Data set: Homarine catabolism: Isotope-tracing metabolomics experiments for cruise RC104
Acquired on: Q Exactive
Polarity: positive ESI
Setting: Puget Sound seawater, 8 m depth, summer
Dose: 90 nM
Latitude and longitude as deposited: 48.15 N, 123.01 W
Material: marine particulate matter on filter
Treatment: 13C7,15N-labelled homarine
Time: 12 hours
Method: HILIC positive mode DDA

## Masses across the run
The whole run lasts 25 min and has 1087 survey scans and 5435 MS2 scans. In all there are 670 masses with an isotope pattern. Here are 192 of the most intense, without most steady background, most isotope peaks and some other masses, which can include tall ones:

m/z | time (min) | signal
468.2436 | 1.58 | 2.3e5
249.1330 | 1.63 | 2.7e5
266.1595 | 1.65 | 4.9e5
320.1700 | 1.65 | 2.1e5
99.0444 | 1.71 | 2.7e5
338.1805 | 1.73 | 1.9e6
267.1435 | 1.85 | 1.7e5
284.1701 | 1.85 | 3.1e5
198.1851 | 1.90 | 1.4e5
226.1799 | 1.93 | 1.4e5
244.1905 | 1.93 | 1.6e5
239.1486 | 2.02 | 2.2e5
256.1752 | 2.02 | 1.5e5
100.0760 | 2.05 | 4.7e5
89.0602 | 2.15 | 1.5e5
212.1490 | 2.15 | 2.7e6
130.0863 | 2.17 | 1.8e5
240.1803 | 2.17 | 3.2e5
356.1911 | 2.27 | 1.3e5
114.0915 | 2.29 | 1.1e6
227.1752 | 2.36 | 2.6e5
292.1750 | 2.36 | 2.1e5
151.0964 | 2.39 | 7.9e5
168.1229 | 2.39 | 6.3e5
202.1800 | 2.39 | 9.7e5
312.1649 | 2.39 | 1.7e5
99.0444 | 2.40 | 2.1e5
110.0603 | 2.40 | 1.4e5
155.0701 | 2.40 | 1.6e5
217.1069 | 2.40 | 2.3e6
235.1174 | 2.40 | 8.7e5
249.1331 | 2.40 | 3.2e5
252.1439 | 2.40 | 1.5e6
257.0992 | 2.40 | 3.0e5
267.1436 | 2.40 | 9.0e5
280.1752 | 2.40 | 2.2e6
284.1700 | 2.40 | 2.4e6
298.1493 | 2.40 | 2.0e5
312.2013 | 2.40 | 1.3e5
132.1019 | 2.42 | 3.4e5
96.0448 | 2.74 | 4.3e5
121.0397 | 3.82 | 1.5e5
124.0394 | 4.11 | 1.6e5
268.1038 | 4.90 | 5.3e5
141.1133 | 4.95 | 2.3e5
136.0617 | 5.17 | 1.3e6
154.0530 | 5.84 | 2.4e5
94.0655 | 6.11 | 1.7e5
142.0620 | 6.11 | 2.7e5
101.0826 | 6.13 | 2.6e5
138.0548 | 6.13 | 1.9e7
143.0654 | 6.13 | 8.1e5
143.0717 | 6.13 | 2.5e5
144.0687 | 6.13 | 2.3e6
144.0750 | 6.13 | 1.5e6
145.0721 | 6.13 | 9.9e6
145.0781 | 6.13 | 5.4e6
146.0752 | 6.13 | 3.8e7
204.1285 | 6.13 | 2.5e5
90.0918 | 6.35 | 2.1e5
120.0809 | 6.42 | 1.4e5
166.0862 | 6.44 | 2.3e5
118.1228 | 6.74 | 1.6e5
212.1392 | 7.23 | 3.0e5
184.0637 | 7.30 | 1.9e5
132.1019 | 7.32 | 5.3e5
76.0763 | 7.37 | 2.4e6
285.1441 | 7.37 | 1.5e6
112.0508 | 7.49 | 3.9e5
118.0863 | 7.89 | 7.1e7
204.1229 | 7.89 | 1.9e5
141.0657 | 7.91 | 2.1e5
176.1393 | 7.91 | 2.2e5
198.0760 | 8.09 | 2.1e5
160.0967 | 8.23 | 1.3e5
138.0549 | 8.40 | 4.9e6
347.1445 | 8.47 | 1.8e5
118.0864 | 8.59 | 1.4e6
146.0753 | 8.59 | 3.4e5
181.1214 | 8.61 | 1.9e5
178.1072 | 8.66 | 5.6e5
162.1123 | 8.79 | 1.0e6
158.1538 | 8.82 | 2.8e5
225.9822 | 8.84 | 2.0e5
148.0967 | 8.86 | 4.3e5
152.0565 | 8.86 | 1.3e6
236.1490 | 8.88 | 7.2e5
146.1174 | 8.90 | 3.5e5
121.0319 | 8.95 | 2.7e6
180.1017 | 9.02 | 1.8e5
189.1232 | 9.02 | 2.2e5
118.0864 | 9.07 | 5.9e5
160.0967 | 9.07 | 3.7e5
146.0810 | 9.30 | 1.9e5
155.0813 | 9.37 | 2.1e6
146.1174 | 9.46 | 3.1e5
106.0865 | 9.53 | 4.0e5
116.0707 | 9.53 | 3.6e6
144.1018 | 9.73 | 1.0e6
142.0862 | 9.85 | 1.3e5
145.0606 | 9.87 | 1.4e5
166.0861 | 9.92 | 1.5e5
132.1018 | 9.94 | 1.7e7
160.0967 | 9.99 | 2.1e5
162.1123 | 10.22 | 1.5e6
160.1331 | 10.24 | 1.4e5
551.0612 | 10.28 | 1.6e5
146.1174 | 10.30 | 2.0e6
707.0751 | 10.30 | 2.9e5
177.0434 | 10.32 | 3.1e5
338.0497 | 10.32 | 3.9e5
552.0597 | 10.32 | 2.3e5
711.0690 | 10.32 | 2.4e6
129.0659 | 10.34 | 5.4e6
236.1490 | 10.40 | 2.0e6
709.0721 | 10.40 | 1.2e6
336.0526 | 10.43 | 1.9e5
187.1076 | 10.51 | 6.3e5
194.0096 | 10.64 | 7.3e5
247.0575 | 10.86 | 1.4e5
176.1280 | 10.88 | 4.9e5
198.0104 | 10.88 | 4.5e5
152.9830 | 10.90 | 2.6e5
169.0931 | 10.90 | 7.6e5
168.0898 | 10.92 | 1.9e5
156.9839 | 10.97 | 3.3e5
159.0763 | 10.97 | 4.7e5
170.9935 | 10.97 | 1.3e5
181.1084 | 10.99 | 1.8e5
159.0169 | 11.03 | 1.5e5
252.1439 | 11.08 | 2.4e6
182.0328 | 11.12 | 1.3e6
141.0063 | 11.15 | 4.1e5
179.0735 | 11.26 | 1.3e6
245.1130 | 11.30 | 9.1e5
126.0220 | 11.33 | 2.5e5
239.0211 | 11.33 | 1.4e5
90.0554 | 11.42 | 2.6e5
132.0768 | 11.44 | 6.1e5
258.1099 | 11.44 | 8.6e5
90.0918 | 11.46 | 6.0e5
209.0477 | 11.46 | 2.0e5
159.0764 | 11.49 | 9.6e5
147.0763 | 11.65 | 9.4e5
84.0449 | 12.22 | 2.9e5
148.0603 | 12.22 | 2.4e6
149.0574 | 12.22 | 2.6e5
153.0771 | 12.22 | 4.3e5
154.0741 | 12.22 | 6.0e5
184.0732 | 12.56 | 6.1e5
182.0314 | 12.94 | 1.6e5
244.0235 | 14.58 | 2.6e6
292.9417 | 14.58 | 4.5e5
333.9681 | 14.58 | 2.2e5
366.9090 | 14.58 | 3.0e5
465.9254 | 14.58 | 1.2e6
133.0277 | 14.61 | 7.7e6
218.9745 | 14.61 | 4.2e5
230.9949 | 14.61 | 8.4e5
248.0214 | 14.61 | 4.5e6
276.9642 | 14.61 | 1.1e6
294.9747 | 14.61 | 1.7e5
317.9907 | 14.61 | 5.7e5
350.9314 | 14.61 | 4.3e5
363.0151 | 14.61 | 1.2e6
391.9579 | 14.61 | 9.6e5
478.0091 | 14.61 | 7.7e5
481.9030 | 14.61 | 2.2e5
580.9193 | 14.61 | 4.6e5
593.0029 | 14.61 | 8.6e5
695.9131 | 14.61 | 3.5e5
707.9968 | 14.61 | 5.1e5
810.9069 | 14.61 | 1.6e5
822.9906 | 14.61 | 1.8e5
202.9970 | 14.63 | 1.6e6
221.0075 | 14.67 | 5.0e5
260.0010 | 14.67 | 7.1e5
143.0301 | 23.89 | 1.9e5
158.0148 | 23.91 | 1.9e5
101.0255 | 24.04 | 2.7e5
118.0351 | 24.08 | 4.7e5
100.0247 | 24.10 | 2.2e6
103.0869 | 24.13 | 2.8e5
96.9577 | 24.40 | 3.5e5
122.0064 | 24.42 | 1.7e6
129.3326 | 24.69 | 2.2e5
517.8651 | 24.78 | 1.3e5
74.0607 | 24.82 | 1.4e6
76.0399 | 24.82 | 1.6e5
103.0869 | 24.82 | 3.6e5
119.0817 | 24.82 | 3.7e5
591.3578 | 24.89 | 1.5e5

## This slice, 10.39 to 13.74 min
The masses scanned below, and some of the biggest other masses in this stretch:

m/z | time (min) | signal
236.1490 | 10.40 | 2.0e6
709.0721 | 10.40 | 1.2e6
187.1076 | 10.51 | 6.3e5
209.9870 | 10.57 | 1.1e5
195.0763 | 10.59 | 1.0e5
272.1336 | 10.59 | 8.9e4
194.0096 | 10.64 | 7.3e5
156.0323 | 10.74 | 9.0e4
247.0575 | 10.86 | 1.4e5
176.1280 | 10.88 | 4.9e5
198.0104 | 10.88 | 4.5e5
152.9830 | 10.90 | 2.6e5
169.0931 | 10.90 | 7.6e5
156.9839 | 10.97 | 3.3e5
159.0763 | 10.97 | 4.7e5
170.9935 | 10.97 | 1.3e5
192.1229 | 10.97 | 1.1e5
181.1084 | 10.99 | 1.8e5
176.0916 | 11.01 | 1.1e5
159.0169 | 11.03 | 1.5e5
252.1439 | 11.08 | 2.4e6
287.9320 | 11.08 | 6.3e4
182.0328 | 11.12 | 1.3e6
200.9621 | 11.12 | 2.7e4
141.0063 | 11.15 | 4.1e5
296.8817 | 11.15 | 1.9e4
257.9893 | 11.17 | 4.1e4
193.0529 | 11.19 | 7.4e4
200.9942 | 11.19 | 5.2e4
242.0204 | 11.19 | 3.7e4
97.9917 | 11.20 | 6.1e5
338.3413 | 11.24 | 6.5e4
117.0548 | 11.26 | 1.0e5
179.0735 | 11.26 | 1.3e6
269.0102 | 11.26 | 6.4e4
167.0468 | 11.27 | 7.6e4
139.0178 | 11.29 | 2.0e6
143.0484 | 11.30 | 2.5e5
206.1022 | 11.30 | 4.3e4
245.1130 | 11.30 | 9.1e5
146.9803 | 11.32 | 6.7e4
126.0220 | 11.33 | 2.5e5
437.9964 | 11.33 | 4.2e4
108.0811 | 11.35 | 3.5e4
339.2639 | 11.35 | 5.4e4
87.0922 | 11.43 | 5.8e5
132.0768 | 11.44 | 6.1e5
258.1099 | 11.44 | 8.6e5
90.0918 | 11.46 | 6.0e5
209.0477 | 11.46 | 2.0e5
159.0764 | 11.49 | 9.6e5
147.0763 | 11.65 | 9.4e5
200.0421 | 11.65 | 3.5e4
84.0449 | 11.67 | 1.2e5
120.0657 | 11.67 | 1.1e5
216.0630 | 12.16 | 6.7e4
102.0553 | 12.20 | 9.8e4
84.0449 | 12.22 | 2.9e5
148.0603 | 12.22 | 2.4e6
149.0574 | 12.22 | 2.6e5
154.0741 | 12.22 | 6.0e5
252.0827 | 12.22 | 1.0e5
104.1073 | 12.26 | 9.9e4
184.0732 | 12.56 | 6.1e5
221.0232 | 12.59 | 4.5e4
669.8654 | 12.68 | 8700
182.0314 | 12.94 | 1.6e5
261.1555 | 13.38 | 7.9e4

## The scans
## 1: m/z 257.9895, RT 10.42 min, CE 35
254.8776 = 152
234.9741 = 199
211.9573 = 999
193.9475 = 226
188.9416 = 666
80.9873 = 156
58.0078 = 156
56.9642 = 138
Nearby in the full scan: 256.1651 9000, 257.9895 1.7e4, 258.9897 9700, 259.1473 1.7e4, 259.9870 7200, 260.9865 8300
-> Likely inorganic or metal-containing ion.

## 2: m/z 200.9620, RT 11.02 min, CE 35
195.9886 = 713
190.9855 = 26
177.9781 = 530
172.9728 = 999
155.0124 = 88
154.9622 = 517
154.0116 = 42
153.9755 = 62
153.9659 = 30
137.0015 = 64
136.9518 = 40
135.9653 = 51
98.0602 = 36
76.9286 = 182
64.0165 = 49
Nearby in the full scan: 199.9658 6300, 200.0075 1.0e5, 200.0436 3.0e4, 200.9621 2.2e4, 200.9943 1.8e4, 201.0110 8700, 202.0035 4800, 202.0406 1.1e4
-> Likely inorganic or metal-containing ion. The spectrum may be mixed.

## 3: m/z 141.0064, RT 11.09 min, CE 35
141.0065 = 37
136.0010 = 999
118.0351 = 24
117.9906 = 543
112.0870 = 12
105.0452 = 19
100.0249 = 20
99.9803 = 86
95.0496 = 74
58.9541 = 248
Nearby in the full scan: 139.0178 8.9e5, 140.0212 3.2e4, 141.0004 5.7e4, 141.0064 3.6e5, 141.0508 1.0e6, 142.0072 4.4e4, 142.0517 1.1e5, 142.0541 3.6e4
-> Likely magnesium adduct ion: MgC4H6N2Cl+. The spectrum may be mixed.

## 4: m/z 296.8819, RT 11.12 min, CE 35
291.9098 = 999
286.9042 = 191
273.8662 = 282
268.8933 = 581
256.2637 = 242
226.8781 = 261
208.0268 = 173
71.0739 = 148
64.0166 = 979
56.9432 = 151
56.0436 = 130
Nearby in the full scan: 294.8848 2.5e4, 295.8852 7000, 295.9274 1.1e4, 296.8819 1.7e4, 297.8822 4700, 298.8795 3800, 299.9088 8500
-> Likely inorganic or metal-containing ion.

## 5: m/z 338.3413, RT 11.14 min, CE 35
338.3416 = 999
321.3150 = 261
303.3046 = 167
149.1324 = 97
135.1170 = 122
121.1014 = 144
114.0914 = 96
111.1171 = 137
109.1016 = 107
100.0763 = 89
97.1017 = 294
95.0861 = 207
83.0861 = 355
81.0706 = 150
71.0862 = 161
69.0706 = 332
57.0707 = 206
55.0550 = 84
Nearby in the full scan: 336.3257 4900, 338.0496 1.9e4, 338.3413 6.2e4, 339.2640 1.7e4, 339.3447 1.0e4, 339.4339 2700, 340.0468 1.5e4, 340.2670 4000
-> Probably FA 22:1 amide, C22H43NO, as [M+H]+.
Peak formulas, by exact mass:
338.3416: C22H44NO+ precursor
303.3046: C22H39+ (loss of H2O + NH3)
149.1324: C11H17+
135.1170: C10H15+
121.1014: C9H13+
114.0914: C6H12NO+
111.1171: C8H15+
109.1016: C8H13+
100.0763: C5H10NO+
97.1017: C7H13+
95.0861: C7H11+
83.0861: C6H11+
81.0706: C6H9+
71.0862: C5H11+
69.0706: C5H9+
57.0707: C4H9+
55.0550: C4H7+

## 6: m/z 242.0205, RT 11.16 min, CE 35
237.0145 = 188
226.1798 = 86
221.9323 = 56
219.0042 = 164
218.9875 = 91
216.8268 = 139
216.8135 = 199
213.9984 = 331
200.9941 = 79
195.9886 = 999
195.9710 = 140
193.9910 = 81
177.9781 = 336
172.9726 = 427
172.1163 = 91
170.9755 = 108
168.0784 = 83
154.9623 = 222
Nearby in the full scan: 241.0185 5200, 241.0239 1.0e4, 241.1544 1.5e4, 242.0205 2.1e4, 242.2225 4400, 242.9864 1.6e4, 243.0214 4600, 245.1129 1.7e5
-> Likely inorganic or metal-containing ion.

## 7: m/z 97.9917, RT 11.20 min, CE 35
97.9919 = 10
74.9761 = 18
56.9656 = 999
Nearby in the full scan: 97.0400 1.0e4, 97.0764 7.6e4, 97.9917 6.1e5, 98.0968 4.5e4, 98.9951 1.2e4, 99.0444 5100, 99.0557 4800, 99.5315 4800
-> Likely inorganic or metal-containing ion. A better scan would help confirm this.

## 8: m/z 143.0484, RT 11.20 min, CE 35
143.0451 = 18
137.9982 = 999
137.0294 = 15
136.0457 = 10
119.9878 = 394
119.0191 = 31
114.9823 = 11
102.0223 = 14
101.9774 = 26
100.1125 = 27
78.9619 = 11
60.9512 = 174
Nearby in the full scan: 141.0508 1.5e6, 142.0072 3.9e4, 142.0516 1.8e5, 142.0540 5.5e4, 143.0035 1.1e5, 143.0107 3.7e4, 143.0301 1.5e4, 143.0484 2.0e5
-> Tentative composition C2H11N2O3S+. This ion alone may not settle the call. Much of the strong signal is not assigned to this ion.

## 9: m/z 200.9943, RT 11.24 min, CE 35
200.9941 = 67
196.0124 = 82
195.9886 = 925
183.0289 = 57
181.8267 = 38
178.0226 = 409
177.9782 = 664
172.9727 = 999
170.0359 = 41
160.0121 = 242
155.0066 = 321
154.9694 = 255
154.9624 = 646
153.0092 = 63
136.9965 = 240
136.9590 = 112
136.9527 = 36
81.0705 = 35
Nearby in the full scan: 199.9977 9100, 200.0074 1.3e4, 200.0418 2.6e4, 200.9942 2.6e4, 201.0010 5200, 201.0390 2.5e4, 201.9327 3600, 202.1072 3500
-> Likely inorganic or metal-containing ion. The spectrum may be mixed.

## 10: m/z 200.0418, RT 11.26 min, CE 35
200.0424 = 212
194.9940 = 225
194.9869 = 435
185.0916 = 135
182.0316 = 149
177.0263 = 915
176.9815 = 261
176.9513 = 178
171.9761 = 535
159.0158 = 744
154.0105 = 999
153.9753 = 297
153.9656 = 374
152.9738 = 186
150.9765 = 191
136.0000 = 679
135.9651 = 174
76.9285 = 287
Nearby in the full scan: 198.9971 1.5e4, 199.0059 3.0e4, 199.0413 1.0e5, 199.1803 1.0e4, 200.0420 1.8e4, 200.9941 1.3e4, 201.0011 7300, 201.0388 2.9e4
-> Neutral losses: H2O to 182.0316.

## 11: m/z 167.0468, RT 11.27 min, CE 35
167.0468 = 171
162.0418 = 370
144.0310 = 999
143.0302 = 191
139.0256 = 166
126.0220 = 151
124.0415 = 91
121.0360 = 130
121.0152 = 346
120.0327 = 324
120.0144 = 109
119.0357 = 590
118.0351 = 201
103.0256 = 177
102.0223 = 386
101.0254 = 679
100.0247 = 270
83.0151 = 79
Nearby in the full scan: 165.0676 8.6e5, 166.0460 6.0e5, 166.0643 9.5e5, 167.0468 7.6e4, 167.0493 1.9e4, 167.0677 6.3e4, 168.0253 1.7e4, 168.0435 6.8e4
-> Not annotated. The spectrum may be mixed.

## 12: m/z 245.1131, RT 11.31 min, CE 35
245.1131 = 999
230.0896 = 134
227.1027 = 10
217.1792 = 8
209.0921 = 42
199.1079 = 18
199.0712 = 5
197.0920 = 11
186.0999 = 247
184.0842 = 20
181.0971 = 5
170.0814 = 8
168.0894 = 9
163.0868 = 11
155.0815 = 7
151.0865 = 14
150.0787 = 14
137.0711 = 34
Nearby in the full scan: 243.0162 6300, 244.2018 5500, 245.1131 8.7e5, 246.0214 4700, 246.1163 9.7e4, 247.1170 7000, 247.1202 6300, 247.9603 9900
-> [M+H]+ of C10H16N2O5, probably Palythine, COC1=C(NCC(=O)O)CC(O)(CO)CC1=N. Class: Carboxylic acids and derivatives.
Chance of each structure for C10H16N2O5 [M+H]+:
Palythine, COC1=C(NCC(=O)O)CC(O)(CO)CC1=N 0.79
not listed 0.21
Peak formulas, by exact mass:
245.1131: C10H17N2O5+ precursor
230.0896: C9H14N2O5+•
209.0921: C10H13N2O3+ (loss of 2 H2O)
199.1079: C9H15N2O3+ (loss of CH2O2)
197.0920: C9H13N2O3+ (loss of CH4O2)
163.0868: C9H11N2O+
151.0865: C8H11N2O+ (loss of C2H6O4)
137.0711: C7H9N2O+

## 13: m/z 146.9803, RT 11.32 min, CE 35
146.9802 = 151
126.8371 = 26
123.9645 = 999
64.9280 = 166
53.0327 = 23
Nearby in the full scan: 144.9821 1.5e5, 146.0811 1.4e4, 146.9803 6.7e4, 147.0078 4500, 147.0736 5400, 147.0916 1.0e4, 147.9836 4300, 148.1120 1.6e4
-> Likely inorganic or metal-containing ion.

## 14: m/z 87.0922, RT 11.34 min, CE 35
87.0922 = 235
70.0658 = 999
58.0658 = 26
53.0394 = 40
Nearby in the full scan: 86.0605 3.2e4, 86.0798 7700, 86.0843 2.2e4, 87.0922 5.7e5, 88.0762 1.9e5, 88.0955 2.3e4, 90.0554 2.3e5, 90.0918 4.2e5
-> C4H11N2+; most likely C4H10N2 as [M+H]+. No structure assigned.
Peak formulas, by exact mass:
87.0922: C4H11N2+ precursor
70.0658: C4H8N+ (loss of NH3)

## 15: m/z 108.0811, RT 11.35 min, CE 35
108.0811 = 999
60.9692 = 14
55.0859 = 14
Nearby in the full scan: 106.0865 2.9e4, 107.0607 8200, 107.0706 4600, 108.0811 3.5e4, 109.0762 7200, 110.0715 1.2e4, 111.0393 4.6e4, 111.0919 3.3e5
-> Tentative composition C7H10N+. A better scan would help confirm this.

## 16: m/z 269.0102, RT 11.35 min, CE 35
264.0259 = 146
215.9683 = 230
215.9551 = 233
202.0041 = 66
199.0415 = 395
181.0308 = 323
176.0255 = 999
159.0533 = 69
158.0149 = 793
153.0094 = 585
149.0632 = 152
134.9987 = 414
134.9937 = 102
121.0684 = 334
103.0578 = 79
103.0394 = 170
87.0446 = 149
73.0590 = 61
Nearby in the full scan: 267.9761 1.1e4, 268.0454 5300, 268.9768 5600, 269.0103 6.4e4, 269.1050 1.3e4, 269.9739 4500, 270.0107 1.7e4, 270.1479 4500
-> Likely metal adduct ion.

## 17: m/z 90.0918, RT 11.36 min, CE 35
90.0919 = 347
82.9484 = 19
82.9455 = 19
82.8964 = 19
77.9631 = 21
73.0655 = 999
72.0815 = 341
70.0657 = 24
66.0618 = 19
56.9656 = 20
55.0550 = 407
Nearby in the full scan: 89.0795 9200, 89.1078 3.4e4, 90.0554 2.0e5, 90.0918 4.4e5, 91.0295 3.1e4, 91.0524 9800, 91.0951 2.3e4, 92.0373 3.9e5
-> Neutral losses: NH3 to 73.0655, H2O to 72.0815, H2O + NH3 to 55.0550.

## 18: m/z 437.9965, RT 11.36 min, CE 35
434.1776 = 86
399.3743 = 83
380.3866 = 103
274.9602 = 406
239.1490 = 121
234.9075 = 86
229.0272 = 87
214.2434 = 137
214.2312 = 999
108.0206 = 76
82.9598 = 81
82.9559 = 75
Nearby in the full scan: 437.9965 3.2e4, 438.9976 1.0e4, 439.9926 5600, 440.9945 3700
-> Likely inorganic or metal-containing ion. A better scan would help confirm this.

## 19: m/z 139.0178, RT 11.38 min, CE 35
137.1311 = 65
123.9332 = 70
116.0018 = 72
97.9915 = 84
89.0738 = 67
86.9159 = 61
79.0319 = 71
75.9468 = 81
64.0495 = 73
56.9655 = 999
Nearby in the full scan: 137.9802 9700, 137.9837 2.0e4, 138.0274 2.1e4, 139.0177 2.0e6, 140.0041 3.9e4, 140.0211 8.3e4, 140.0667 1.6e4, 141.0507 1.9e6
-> Likely calcium adduct ion: CaC4H7N2O+. A better scan would help confirm this.

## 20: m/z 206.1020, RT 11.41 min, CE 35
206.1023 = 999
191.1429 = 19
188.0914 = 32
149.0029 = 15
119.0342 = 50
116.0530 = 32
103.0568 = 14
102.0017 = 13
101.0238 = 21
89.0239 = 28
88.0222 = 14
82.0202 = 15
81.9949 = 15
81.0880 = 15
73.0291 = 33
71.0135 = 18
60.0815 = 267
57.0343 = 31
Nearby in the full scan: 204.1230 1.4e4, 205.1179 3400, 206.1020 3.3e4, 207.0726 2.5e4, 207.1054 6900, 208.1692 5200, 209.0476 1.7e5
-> The ion is C8H16NO5+.
Peak formulas, by exact mass:
206.1023: C8H16NO5+ precursor
188.0914: C8H14NO4+ (loss of H2O)
119.0342: C4H7O4+ (loss of C4H9NO)
101.0238: C4H5O3+
89.0239: C3H5O3+
73.0291: C3H5O2+
71.0135: C3H3O2+
60.0815: C3H10N+
57.0343: C3H5O+

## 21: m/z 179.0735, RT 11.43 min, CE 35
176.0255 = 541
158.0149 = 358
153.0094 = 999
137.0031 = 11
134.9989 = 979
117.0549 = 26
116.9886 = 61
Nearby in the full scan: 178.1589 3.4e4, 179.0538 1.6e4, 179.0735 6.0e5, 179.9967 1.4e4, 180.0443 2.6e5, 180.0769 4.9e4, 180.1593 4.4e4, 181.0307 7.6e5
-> The ion is C7H15O3S+. A better scan would help confirm this. Much of the strong signal is not assigned to this ion.

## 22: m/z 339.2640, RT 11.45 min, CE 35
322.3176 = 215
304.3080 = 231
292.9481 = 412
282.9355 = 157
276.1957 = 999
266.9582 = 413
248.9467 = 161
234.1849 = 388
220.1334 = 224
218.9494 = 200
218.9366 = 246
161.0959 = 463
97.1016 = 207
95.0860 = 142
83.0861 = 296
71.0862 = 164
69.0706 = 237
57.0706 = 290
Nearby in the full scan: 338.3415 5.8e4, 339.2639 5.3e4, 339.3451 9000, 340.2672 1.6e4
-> Tentative composition C19H35N2O3+.
Peak formulas, by exact mass:
276.1957: C17H26NO2+
234.1849: C15H24NO+
161.0959: C11H13O+
97.1016: C7H13+
95.0860: C7H11+
83.0861: C6H11+
71.0862: C5H11+
69.0706: C5H9+
57.0706: C4H9+

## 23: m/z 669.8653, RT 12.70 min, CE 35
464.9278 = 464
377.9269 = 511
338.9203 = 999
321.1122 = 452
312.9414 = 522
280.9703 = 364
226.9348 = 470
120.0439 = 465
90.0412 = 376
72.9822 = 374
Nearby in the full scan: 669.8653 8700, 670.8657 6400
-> Likely inorganic or metal-containing ion.

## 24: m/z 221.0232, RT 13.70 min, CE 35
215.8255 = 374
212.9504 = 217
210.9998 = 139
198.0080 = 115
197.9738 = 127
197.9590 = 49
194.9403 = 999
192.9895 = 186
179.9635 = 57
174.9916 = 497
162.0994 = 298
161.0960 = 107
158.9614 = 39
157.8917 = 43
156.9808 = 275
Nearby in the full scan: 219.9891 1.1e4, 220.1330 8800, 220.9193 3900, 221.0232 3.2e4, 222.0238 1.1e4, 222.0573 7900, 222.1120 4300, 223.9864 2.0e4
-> Likely inorganic or metal-containing ion.

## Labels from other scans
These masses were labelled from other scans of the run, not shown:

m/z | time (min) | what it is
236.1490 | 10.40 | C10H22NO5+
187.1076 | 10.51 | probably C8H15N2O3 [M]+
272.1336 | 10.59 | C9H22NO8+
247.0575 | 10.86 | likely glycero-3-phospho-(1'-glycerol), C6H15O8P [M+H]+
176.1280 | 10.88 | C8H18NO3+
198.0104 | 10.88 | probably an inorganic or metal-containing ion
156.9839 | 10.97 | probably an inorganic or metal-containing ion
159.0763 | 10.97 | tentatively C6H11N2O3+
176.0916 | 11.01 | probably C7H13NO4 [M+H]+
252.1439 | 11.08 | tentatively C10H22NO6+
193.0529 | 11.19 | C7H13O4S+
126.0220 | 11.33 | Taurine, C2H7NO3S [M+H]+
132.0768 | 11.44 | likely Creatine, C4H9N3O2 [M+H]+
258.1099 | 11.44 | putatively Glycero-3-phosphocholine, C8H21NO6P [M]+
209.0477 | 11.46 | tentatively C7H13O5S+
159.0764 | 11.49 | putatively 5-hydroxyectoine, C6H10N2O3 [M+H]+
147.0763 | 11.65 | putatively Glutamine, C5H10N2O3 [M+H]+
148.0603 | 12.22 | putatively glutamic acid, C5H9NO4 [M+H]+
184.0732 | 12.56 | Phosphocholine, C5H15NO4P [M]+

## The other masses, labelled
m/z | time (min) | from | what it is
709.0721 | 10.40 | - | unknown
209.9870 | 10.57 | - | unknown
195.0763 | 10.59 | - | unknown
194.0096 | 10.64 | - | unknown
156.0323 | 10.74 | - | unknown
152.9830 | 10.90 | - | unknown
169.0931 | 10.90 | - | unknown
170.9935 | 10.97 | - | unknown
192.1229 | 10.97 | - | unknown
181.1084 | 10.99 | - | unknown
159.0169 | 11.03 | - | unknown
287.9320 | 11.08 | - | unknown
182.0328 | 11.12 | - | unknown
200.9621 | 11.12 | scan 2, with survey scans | probably an isotope peak of 198.9649
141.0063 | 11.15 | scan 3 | probably a magnesium adduct ion
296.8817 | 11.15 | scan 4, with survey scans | probably an isotope peak of 294.8847
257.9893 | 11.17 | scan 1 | probably an inorganic or metal-containing ion
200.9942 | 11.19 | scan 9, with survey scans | probably an isotope peak of 198.9969
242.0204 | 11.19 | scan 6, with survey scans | probably an isotope peak of 240.0220
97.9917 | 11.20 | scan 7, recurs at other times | probably an inorganic or metal-containing ion (perhaps background, or a peak's tail)
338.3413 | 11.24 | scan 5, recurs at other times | likely FA 22:1 amide, C22H43NO [M+H]+, usually a lab contaminant (perhaps background, or a peak's tail)
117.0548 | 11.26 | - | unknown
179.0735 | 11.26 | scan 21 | probably C7H15O3S+ (the spectrum may be mixed)
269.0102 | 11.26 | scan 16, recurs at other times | probably a metal adduct ion (perhaps background, or a peak's tail)
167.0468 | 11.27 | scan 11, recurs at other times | unknown (perhaps background, or a peak's tail)
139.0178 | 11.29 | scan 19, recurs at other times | probably a calcium adduct ion (perhaps background, or a peak's tail)
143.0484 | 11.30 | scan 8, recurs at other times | tentatively C2H11N2O3S+ (the spectrum may be mixed) (perhaps background, or a peak's tail)
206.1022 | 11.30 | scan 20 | C8H16NO5+
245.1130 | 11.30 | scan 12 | likely Palythine, C10H16N2O5 [M+H]+
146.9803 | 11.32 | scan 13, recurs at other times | probably an inorganic or metal-containing ion (perhaps background, or a peak's tail)
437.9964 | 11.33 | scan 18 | probably an inorganic or metal-containing ion
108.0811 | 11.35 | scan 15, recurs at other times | tentatively C7H10N+ (perhaps background, or a peak's tail)
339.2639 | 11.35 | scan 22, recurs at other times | tentatively C19H35N2O3+ (perhaps background, or a peak's tail)
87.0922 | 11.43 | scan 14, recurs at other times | probably C4H10N2 [M+H]+ (perhaps background, or a peak's tail)
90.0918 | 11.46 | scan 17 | unknown
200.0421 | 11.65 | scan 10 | unknown
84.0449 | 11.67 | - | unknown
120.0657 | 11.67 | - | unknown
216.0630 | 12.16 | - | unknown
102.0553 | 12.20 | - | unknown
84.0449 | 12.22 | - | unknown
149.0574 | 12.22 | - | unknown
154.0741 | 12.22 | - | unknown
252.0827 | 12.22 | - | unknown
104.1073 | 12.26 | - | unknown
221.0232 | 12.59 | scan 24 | probably an inorganic or metal-containing ion
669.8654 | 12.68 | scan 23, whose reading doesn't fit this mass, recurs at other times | unknown (perhaps background, or a peak's tail)
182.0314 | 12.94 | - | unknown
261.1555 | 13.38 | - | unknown